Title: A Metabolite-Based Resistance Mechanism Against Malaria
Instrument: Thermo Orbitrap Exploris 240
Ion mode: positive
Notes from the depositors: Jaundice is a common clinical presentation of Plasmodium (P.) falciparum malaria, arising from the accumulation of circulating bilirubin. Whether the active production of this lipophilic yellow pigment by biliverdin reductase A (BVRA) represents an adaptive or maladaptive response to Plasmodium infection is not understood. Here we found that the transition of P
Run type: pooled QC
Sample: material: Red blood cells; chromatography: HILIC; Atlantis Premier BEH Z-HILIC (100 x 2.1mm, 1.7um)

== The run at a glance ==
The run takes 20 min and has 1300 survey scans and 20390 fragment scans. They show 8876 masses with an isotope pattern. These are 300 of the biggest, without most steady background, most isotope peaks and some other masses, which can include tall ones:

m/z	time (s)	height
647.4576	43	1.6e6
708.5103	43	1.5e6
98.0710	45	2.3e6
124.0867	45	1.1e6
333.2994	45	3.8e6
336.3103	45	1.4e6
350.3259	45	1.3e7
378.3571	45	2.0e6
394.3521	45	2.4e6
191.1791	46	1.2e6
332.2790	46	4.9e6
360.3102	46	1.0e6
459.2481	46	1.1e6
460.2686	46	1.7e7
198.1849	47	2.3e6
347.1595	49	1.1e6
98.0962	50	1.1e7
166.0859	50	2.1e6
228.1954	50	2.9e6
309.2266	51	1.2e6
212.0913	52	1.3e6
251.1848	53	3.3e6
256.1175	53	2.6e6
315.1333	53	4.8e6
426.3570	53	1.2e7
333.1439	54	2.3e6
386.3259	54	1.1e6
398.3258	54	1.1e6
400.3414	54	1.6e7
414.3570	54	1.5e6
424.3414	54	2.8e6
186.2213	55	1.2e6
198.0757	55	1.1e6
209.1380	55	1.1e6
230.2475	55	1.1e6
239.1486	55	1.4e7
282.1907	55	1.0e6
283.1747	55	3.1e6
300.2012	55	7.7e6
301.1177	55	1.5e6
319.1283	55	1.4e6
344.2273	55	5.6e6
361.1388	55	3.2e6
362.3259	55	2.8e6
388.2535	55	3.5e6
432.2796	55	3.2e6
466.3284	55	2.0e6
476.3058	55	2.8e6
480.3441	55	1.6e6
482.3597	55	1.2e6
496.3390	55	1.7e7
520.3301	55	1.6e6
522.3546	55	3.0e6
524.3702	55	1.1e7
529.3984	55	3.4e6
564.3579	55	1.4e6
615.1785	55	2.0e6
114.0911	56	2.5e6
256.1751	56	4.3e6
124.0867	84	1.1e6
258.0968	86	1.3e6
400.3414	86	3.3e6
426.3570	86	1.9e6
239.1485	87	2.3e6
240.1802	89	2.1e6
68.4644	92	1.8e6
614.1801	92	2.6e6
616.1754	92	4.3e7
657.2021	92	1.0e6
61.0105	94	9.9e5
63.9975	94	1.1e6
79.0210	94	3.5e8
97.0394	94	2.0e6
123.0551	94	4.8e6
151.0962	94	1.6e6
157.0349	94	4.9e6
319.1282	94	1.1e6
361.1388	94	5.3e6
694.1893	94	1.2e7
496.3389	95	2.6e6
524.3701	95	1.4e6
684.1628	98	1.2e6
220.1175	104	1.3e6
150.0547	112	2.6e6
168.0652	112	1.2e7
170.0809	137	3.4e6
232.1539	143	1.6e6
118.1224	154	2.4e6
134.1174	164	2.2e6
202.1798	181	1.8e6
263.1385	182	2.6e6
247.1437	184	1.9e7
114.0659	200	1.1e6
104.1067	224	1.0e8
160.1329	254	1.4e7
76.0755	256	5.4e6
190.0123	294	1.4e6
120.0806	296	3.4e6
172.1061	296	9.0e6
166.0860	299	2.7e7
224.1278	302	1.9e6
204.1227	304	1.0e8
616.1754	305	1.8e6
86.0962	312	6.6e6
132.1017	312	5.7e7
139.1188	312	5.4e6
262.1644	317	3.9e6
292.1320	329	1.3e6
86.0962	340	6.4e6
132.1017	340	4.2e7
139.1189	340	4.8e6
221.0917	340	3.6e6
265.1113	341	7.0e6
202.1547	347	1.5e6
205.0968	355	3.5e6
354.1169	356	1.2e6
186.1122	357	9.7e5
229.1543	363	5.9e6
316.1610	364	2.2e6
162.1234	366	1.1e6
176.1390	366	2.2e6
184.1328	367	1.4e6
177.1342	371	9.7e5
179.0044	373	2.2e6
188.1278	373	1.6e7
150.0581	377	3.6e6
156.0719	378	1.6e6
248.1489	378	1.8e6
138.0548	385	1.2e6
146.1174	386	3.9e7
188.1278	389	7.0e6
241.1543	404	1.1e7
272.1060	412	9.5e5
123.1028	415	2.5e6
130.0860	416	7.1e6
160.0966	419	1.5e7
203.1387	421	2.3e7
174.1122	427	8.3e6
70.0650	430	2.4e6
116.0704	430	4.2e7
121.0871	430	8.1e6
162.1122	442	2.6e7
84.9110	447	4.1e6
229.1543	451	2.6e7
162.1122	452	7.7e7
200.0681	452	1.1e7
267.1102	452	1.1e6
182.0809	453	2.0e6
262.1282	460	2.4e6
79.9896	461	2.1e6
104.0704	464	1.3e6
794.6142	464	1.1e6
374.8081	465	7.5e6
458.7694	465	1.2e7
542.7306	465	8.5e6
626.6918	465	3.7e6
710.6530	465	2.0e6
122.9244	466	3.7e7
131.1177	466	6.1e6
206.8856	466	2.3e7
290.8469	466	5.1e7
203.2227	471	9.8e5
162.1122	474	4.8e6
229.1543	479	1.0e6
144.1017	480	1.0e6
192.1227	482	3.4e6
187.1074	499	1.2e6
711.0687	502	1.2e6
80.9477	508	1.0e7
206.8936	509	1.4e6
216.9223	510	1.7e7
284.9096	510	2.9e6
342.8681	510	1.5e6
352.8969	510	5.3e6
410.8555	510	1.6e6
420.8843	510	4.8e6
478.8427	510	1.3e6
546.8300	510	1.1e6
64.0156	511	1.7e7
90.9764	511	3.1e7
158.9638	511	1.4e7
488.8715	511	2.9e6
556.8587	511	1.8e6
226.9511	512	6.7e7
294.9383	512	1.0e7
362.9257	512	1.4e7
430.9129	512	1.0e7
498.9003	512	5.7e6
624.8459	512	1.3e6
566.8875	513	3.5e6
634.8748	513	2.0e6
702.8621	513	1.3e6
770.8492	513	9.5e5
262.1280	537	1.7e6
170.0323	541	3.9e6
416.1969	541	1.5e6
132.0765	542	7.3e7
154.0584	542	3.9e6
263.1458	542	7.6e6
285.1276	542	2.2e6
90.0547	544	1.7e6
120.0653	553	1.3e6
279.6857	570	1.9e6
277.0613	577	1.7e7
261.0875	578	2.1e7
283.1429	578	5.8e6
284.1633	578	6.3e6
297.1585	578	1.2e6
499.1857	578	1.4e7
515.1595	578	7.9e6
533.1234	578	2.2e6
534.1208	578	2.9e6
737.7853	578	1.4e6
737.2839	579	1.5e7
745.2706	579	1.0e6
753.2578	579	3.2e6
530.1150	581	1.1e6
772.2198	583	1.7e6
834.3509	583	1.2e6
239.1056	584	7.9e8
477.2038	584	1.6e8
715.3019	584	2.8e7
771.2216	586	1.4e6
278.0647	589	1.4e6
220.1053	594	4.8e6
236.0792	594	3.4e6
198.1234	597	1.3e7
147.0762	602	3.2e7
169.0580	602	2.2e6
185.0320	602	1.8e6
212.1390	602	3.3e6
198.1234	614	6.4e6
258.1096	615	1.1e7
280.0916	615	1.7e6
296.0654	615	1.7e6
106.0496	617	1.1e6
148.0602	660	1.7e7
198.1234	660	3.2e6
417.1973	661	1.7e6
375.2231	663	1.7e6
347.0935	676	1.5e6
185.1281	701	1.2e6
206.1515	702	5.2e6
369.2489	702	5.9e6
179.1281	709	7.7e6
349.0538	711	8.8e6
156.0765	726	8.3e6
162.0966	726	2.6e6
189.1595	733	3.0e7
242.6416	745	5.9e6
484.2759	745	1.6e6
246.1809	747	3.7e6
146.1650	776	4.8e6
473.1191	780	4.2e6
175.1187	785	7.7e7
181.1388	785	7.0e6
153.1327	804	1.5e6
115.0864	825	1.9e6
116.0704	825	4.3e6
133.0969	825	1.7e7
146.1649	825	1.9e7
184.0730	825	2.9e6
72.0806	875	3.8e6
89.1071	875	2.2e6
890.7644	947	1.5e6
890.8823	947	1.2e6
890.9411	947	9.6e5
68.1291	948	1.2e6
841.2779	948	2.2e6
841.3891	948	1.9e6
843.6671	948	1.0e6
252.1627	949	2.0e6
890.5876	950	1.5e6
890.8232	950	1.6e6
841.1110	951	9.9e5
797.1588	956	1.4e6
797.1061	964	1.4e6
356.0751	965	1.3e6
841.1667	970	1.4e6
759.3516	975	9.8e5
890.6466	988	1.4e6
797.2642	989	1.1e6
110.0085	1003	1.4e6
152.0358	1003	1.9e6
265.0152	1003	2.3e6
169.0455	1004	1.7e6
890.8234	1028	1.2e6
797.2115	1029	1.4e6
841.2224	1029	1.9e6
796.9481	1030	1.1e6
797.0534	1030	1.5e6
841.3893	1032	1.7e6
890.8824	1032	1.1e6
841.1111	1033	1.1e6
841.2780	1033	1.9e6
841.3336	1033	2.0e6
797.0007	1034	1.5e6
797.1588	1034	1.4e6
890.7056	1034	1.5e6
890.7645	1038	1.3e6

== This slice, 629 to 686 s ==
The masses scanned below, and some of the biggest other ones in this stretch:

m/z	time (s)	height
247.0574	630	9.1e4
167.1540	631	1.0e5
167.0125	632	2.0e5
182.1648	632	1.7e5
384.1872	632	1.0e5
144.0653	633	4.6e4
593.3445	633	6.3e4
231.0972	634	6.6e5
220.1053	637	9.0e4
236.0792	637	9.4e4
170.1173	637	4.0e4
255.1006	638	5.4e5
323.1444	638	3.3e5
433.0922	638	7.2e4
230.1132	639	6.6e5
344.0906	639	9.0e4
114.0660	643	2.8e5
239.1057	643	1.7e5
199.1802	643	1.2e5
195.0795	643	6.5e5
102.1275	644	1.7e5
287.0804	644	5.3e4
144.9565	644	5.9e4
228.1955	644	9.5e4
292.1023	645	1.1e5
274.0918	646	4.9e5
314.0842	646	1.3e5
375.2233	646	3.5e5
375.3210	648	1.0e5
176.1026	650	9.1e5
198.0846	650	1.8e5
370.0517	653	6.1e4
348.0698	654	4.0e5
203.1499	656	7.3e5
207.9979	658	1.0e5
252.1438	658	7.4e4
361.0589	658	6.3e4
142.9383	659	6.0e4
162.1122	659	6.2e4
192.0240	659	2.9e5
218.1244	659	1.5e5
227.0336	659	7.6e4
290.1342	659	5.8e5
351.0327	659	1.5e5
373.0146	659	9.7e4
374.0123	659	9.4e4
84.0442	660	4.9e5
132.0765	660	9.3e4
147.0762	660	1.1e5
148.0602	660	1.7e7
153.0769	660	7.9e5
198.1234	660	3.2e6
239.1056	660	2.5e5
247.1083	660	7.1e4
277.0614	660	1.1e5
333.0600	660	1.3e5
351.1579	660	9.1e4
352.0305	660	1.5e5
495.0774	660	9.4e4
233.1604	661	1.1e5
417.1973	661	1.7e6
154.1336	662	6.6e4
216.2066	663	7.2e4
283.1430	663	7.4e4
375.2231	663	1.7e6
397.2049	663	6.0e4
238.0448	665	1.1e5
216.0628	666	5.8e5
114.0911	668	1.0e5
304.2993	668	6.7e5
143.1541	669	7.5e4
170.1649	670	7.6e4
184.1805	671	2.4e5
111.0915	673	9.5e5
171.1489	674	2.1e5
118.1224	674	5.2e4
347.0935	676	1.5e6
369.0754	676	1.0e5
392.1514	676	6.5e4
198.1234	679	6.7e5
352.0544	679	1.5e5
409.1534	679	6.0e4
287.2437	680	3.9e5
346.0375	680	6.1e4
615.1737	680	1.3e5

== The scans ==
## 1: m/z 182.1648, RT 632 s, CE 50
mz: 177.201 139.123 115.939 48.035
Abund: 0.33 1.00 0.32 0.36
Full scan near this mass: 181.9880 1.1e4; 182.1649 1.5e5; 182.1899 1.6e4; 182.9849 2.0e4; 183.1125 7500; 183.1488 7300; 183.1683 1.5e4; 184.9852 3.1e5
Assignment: Best ion formula, uncertain: C10H20N3+. Some main peaks are unassigned, so the spectrum may be mixed.

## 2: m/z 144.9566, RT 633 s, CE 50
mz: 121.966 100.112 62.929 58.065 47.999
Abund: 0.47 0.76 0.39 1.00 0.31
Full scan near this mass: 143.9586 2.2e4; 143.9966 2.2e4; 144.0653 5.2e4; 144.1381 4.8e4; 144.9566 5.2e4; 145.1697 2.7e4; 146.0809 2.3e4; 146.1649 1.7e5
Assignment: Reads as inorganic or metal-containing ion. Estimated probability 0.80. The spectrum may be mixed.

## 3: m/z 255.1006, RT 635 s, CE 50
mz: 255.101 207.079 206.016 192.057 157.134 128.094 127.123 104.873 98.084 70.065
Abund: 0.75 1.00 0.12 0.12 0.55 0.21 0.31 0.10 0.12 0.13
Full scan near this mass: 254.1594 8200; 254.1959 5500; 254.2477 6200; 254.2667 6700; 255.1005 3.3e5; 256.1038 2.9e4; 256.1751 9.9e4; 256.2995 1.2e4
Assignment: Best ion formula, uncertain: C8H19N2O5S+. A better scan would help confirm this. Estimated probability 0.77.
Peak formulas, by exact mass: 255.101 precursor; 207.079 C7H15N2O3S+ (CH4O2 lost); 157.134 C8H17N2O+ (H2O4S lost); 127.123 C7H15N2+ (CH4O5S lost); 70.065 C4H8N+ (C4H11NO5S lost)

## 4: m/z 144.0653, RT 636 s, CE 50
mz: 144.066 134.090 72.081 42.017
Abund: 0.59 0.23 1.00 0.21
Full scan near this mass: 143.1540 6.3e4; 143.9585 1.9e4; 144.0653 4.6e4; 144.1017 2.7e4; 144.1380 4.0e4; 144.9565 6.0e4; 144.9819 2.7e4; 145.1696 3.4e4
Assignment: Likely formula C6H9NO3 ([M+H]+, ion C6H10NO3+). Estimated probability 0.83. The spectrum may be mixed.
Chance of each structure for C6H9NO3 [M+H]+: 43% Trimethadione, CN1C(=O)OC(C)(C)C1=O; 4% 3-amino-3,4-dimethyloxolane-2,5-dione, CC1C(=O)OC(=O)C1(C)N; 53% none of these
Peak formulas, by exact mass: 144.066 precursor; 72.081 C4H10N+ (C2O3 lost)

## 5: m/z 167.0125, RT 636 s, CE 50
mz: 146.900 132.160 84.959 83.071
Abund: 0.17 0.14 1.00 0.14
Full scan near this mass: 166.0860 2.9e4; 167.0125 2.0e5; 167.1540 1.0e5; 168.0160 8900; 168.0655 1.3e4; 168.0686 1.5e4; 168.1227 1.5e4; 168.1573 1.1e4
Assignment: Reads as inorganic or metal-containing ion. Estimated probability 0.65.

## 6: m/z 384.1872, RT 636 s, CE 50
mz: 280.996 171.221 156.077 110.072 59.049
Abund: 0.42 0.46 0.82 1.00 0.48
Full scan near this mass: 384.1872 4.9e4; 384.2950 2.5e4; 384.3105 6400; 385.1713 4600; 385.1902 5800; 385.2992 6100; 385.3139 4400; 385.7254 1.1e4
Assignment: Best ion formula, uncertain: C16H26N5O6+. A better scan would help confirm this. Estimated probability 0.84.
Chance of each structure for C16H25N5O6 [M+H]+: 8% CC(C)(C)OC(=O)NC(CCC(N)=O)C(=O)NC(Cc1cnc[nH]1)C(=O)O (in silico); 3% CC(C)C(NC(=O)C(N)CCC(=O)O)C(=O)NC(Cc1cnc[nH]1)C(=O)O; 3% CC(C)CC(NC(=O)C(N)CC(=O)O)C(=O)NC(Cc1cnc[nH]1)C(=O)O; 86% none of these
Peak formulas, by exact mass: 156.077 C6H10N3O2+; 110.072 C5H8N3+; 59.049 C3H7O+

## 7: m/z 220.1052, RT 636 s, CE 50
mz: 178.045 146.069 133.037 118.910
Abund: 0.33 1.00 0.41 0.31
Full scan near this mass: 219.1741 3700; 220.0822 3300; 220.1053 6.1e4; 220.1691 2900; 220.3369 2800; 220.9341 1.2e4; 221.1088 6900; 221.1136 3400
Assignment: Best ion formula, uncertain: C9H15N3NaO2+. Estimated probability 0.52.
Peak formulas, by exact mass: 146.069 C6H9N3Na+ (C3H6O2 lost); 133.037 C5H6N2NaO+ (C4H9NO lost)

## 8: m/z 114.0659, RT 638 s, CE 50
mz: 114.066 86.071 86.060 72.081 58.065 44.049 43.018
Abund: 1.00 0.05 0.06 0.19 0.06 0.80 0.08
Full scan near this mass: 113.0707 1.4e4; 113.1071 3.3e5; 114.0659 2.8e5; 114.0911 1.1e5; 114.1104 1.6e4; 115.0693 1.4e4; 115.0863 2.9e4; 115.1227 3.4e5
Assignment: Likely Creatinine, CN1CC(=O)NC1=N (C4H7N3O, [M+H]+). Estimated probability 0.87. Likely class: Carboxylic acids and derivatives.
Chance of each structure for C4H7N3O [M+H]+: 87% Creatinine, CN1CC(=O)NC1=N; 13% none of these
Peak formulas, by exact mass: 114.066 precursor; 86.071 C3H8N3+ (CO lost); 58.065 C3H8N+ (CN2O lost); 44.049 C2H6N+ (C2H2N2O lost); 43.018 C2H3O+ (C2H5N3 lost)

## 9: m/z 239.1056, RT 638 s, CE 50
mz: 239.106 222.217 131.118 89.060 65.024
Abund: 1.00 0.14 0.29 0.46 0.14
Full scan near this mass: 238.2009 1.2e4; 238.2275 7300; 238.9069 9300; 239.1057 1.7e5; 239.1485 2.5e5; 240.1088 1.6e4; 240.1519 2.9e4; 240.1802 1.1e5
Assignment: Likely formula C8H18N2O4S ([M+H]+, ion C8H19N2O4S+). Estimated probability 0.76. The spectrum may be mixed.
Chance of each structure for C8H18N2O4S [M+H]+: 43% 4-(2-Hydroxyethyl)-1-piperazineethanesulfonic acid, O=S(=O)(O)CCN1CCN(CCO)CC1; 57% none of these
Peak formulas, by exact mass: 239.106 precursor; 131.118 C6H15N2O+ (C2H4O3S lost); 89.060 C4H9O2+ (C4H10N2O2S lost); 65.024 CH5O3+ (C7H14N2OS lost)

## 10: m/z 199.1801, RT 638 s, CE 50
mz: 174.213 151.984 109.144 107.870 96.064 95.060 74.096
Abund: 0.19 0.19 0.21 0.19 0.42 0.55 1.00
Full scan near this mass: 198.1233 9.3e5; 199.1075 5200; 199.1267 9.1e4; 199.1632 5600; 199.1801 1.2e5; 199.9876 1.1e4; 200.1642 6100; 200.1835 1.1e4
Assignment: Likely formula C11H22N2O ([M+H]+, ion C11H23N2O+). A better scan would help confirm this. Estimated probability 0.73.
Chance of each structure for C11H22N2O [M+H]+: 30% 3-cyclohexyl-1,1-diethylurea, CCN(CC)C(=O)NC1CCCCC1; 70% none of these
Peak formulas, by exact mass: 95.060 C5H7N2+; 74.096 C4H12N+ (C7H11NO lost)

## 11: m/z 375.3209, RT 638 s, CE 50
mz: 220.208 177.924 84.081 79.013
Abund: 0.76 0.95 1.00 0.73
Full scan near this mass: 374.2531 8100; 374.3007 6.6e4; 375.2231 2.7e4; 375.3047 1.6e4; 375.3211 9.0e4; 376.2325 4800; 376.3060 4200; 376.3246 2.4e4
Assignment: Best ion formula, uncertain: C20H43N2O4+. A better scan would help confirm this. Estimated probability 0.87.
Peak formulas, by exact mass: 84.081 C5H10N+

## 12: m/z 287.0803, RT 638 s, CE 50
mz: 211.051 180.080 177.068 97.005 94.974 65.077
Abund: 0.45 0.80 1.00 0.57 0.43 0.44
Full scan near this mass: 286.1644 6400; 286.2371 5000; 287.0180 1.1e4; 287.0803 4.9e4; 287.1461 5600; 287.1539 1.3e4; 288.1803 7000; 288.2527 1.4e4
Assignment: Best ion formula, uncertain: C9H21O6P2+. A better scan would help confirm this.

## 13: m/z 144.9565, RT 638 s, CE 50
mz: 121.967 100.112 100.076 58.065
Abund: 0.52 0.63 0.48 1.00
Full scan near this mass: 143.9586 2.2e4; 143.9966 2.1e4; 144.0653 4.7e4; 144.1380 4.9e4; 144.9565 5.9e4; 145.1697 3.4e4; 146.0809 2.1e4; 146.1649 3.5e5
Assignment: Reads as inorganic or metal-containing ion. A better scan would help confirm this. Estimated probability 0.78. The spectrum may be mixed.

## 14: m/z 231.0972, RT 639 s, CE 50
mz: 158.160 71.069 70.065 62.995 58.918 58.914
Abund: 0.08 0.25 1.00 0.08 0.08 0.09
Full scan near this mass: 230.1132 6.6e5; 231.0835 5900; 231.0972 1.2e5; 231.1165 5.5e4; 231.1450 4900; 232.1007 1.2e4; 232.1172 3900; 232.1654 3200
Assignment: Best ion formula, uncertain: C9H15N2O5+. Estimated probability 0.76.
Peak formulas, by exact mass: 70.065 C4H8N+ (C5H7NO5 lost)

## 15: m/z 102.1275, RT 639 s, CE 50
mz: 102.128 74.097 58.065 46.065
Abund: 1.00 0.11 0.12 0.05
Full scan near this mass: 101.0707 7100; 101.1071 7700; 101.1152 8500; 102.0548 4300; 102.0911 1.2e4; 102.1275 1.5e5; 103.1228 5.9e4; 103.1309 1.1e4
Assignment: Likely Triethylamine, CCN(CC)CC (C6H15N, [M+H]+). Estimated probability 0.71. Likely class: Organonitrogen compounds.
Chance of each structure for C6H15N [M+H]+: 71% Triethylamine, CCN(CC)CC; 29% none of these
Peak formulas, by exact mass: 102.128 precursor; 74.097 C4H12N+ (C2H4 lost); 58.065 C3H8N+ (C3H8 lost); 46.065 C2H8N+ (C4H8 lost)

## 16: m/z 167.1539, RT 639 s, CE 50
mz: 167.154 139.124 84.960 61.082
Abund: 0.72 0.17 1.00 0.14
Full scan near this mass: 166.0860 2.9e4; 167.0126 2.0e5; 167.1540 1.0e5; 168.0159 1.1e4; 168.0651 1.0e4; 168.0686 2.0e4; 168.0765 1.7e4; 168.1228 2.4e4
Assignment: Best ion formula, uncertain: C10H19N2+. Some main peaks are unassigned, so the spectrum may be mixed. The spectrum may be mixed.

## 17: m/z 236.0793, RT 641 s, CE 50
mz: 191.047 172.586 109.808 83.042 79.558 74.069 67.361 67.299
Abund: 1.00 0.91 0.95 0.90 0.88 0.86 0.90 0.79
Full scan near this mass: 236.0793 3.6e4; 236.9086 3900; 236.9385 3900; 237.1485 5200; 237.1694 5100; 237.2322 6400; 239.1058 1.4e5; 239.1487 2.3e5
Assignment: The ion is C9H15KN3O2+. Another ion of the same compound would help confirm this. Some main peaks are unassigned, so the spectrum may be mixed.

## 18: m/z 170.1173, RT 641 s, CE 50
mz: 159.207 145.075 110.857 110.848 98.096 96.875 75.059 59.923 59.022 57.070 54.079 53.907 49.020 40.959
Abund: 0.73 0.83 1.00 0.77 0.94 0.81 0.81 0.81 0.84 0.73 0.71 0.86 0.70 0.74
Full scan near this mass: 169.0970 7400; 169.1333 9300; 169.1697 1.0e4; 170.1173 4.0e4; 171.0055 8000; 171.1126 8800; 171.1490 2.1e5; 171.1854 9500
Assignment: Best ion formula, uncertain: C9H16NO2+. A better scan would help confirm this. Some main peaks are unassigned, so the spectrum may be mixed.

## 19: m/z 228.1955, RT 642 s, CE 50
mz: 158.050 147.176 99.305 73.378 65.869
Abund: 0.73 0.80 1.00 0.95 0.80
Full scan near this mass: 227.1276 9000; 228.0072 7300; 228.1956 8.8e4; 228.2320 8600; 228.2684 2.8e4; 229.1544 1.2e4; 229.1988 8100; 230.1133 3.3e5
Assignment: The ion is C13H26NO2+. A better scan would help confirm this. Some main peaks are unassigned, so the spectrum may be mixed.

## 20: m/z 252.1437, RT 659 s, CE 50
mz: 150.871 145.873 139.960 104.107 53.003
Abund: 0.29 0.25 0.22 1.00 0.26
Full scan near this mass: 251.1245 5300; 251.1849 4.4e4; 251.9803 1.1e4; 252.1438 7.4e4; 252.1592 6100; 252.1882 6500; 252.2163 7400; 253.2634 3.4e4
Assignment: Best ion formula, uncertain: C10H22NO6+. Estimated probability 0.51.
Peak formulas, by exact mass: 104.107 C5H14NO+ (C5H8O5 lost); 53.003 C3HO+

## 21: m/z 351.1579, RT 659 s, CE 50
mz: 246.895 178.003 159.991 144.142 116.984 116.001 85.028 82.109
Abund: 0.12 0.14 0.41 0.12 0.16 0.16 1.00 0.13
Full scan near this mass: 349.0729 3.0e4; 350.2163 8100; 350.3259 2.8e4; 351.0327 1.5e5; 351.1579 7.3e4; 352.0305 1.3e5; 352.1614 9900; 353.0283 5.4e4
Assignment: Low-mass fragments fit 85.028 C4H5O2+. Candidate ion formulas, none certain: C14H27N2O6S+, score 0.26. The spectrum may be mixed.

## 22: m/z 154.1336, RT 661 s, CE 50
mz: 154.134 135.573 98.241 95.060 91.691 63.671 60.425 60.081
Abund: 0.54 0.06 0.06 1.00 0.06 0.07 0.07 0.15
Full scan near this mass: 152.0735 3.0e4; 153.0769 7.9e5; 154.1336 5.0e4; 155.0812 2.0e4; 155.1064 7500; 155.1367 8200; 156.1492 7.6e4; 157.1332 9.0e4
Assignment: The ion is C8H16N3+. Possibly formed in the source. Estimated probability 1.00.
Peak formulas, by exact mass: 154.134 precursor; 95.060 C5H7N2+ (C3H9N lost); 60.081 C3H10N+ (C5H6N2 lost)

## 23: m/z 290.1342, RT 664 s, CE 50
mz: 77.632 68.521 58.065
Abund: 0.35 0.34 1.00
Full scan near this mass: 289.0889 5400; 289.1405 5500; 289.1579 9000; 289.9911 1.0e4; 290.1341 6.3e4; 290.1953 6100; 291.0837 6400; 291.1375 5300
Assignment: [M+H]+ of C11H19N3O6; a weak lead is Ophthalmic acid, CCC(N)C(=O)N(CC(=O)O)C(=O)CCC(N)C(=O)O or something close to it. A better scan would help confirm this. Estimated probability 0.61.
Peak formulas, by exact mass: 58.065 C3H8N+

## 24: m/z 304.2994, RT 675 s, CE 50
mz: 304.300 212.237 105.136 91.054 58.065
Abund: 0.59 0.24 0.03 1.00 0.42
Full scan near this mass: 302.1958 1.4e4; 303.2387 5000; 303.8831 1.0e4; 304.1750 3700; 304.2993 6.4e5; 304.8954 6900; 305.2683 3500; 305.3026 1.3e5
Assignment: [M]+ of C21H38N: Benzododecinium, CCCCCCCCCCCC[N+](C)(C)Cc1ccccc1, or an isomer much like it. Estimated probability 0.97. Likely class: Benzene and substituted derivatives.
Peak formulas, by exact mass: 304.300 precursor; 212.237 C14H30N+ (C7H8 lost); 91.054 C7H7+; 58.065 C3H8N+

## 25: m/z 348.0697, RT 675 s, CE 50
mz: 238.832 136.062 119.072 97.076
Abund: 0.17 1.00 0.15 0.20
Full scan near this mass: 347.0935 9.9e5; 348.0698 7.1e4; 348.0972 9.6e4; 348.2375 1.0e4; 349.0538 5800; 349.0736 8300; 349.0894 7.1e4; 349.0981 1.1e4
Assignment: The ion is C10H15N5O7P+. Estimated probability 0.97.
Peak formulas, by exact mass: 136.062 C5H6N5+; 97.076 C5H9N2+

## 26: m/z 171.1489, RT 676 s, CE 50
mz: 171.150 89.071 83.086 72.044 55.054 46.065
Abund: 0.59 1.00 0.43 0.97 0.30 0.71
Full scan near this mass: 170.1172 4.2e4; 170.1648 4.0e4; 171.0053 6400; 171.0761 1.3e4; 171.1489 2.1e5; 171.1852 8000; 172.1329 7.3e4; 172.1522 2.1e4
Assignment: The ion is C9H19N2O+. Estimated probability 1.00. Likely class: Organic carbonic acids and derivatives.
Peak formulas, by exact mass: 171.150 precursor; 89.071 C3H9N2O+ (C6H10 lost); 83.086 C6H11+ (C3H8N2O lost); 72.044 C3H6NO+ (C6H13N lost); 55.054 C4H7+ (C5H12N2O lost); 46.065 C2H8N+ (C7H11NO lost)

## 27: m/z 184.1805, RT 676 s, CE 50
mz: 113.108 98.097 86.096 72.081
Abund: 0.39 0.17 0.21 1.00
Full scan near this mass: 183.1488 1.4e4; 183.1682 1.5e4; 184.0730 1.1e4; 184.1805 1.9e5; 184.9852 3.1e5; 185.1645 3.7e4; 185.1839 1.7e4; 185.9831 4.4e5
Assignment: The ion is C10H22N3+. Estimated probability 1.00.
Peak formulas, by exact mass: 113.108 C6H13N2+ (C4H9N lost); 98.097 C6H12N+ (C4H10N2 lost); 86.096 C5H12N+ (C5H10N2 lost); 72.081 C4H10N+ (C6H12N2 lost)

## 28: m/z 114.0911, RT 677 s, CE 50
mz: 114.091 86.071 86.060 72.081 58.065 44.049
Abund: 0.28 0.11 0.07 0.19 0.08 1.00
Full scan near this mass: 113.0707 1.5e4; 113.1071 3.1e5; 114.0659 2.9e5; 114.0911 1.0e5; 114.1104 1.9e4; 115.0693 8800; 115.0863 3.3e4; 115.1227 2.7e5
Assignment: The ion is C6H12NO+. Estimated probability 0.97.
Peak formulas, by exact mass: 114.091 precursor; 86.060 C4H8NO+ (C2H4 lost); 72.081 C4H10N+ (C2H2O lost); 58.065 C3H8N+ (C3H4O lost); 44.049 C2H6N+ (C4H6O lost)

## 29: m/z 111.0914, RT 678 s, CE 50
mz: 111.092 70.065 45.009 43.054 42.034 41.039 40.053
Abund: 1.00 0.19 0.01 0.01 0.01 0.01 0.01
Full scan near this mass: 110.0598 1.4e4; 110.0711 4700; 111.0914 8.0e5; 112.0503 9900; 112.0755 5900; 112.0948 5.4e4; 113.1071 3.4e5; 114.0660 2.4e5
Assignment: The ion is C6H11N2+. Estimated probability 0.97.
Peak formulas, by exact mass: 111.092 precursor; 70.065 C4H8N+ (C2H3N lost); 42.034 C2H4N+ (C4H7N lost); 41.039 C3H5+ (C3H6N2 lost)

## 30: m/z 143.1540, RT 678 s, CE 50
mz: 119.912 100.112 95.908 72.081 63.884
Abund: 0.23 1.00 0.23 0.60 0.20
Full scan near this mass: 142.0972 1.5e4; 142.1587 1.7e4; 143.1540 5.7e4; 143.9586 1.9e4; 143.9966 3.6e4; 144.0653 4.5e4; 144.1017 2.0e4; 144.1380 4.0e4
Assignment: The ion is C8H19N2+. Estimated probability 0.99.
Peak formulas, by exact mass: 100.112 C6H14N+ (C2H5N lost); 72.081 C4H10N+ (C4H9N lost)

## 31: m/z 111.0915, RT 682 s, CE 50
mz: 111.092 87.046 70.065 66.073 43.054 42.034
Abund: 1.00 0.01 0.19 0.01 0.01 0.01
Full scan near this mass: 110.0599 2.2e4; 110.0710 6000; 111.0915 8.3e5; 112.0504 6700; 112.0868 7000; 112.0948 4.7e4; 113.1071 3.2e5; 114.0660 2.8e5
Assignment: The ion is C6H11N2+. Estimated probability 0.99.
Peak formulas, by exact mass: 111.092 precursor; 70.065 C4H8N+ (C2H3N lost); 43.054 C3H7+ (C3H4N2 lost); 42.034 C2H4N+ (C4H7N lost)

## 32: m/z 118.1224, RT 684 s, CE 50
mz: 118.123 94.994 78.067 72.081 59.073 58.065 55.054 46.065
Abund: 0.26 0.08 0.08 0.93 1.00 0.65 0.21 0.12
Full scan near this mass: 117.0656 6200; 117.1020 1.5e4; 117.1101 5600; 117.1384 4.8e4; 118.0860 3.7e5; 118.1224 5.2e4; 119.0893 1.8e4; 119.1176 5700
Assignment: The ion is C6H16NO+. Estimated probability 1.00. Likely class: Organonitrogen compounds.
Chance of each structure for C6H16NO [M]+: 10% 2-methylcholine, CC(O)C[N+](C)(C)C; 90% none of these
Peak formulas, by exact mass: 118.123 precursor; 72.081 C4H10N+ (C2H6O lost); 58.065 C3H8N+ (C3H8O lost); 55.054 C4H7+; 46.065 C2H8N+ (C4H8O lost)

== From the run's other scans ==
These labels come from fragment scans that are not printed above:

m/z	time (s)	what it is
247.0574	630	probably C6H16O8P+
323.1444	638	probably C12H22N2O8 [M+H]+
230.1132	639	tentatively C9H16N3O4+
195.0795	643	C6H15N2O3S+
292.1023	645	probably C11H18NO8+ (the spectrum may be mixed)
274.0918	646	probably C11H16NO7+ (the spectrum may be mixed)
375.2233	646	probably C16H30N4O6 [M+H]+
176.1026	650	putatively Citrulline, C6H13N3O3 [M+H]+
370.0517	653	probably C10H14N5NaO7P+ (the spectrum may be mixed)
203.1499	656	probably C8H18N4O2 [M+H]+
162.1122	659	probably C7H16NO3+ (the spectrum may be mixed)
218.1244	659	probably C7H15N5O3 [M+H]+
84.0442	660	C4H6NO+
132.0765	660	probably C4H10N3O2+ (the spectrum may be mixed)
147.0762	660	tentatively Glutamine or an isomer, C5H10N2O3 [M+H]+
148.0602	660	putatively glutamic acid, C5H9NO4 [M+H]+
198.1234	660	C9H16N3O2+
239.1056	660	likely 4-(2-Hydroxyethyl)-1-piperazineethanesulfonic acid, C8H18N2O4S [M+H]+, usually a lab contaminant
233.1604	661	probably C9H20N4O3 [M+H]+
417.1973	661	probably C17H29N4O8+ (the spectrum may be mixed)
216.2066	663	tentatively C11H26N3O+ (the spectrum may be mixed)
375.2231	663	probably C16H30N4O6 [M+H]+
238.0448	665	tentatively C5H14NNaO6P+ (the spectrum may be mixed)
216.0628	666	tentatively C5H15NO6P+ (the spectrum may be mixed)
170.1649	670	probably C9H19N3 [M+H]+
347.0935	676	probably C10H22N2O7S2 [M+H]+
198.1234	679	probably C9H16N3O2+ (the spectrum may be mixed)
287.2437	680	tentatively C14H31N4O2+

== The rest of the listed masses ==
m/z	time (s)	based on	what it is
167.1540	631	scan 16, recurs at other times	tentatively C10H19N2+ (the spectrum may be mixed) (perhaps background, or a peak's tail)
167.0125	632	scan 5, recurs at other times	probably an inorganic or metal-containing ion (perhaps background, or a peak's tail)
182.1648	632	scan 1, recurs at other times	tentatively C10H20N3+ (the spectrum may be mixed) (perhaps background, or a peak's tail)
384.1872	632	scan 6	tentatively C16H26N5O6+
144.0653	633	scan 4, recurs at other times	probably C6H9NO3 [M+H]+ (the spectrum may be mixed) (perhaps background, or a peak's tail)
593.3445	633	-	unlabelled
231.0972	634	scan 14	tentatively C9H15N2O5+
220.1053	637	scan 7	tentatively C9H15N3NaO2+
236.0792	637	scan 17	probably C9H15KN3O2+ (the spectrum may be mixed)
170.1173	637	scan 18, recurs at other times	tentatively C9H16NO2+ (the spectrum may be mixed) (perhaps background, or a peak's tail)
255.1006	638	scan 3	tentatively C8H19N2O5S+
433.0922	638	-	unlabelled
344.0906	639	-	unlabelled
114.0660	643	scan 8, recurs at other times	likely Creatinine, C4H7N3O [M+H]+ (perhaps background, or a peak's tail)
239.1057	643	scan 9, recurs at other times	probably C8H18N2O4S [M+H]+ (the spectrum may be mixed) (perhaps background, or a peak's tail)
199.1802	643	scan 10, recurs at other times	probably C11H22N2O [M+H]+ (perhaps background, or a peak's tail)
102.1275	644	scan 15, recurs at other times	likely Triethylamine, C6H15N [M+H]+, usually a lab contaminant (perhaps background, or a peak's tail)
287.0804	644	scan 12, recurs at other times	tentatively C9H21O6P2+ (perhaps background, or a peak's tail)
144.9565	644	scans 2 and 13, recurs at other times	probably an inorganic or metal-containing ion (perhaps background, or a peak's tail)
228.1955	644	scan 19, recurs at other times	probably C13H26NO2+ (the spectrum may be mixed) (perhaps background, or a peak's tail)
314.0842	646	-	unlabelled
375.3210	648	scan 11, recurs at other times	tentatively C20H43N2O4+ (perhaps background, or a peak's tail)
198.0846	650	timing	probably [M+Na]+ of the molecule that gives 176.1026 (putatively Citrulline)
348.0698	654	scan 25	C10H15N5O7P+
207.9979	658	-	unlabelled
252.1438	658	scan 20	tentatively C10H22NO6+
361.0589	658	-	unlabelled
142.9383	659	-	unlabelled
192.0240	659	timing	probably [M+2Na-H]+ of the molecule that gives 148.0602 (putatively glutamic acid)
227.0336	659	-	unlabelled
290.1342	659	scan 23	tentatively Ophthalmic acid or an isomer, C11H19N3O6 [M+H]+
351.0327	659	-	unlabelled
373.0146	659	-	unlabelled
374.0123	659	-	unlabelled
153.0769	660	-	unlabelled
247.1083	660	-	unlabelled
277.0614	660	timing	probably [M+K]+ of the molecule that gives 239.1056 (C8H18N2O4S), usually a lab contaminant
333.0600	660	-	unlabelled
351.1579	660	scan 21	unlabelled
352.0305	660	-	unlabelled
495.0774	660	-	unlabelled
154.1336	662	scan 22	C8H16N3+
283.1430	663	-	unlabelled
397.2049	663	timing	probably [M+Na]+ of the molecule that gives 375.2231 (C16H30N4O6)
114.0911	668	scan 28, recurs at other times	C6H12NO+ (perhaps background, or a peak's tail)
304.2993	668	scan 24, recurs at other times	Benzododecinium or an isomer, C21H38N [M]+, usually a lab contaminant (perhaps background, or a peak's tail)
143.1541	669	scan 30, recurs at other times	C8H19N2+ (perhaps background, or a peak's tail)
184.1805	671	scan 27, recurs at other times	C10H22N3+ (perhaps background, or a peak's tail)
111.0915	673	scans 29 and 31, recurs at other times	C6H11N2+ (perhaps background, or a peak's tail)
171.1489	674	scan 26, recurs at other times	C9H19N2O+ (perhaps background, or a peak's tail)
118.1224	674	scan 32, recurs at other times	C6H16NO+ (perhaps background, or a peak's tail)
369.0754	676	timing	probably [M+Na]+ of the molecule that gives 347.0935 (C10H22N2O7S2)
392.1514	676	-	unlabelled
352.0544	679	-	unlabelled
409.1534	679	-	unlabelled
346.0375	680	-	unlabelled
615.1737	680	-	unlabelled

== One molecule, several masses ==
- At 650 s, 2 masses probably come from one molecule, putatively Citrulline (C6H13N3O3): 176.1026 [M+H]+ and 198.0846 [M+Na]+.
- At 660 s, 2 masses probably come from one molecule, putatively glutamic acid (C5H9NO4): 148.0602 [M+H]+ and 192.0240 [M+2Na-H]+.
- At 660 s, 2 masses probably come from one molecule, likely 4-(2-Hydroxyethyl)-1-piperazineethanesulfonic acid (C8H18N2O4S), usually a lab contaminant: 239.1056 [M+H]+ and 277.0614 [M+K]+.
- At 663 s, 2 masses probably come from one molecule, C16H30N4O6: 375.2231 [M+H]+ and 397.2049 [M+Na]+.
- At 676 s, 2 masses probably come from one molecule, C10H22N2O7S2: 347.0935 [M+H]+ and 369.0754 [M+Na]+.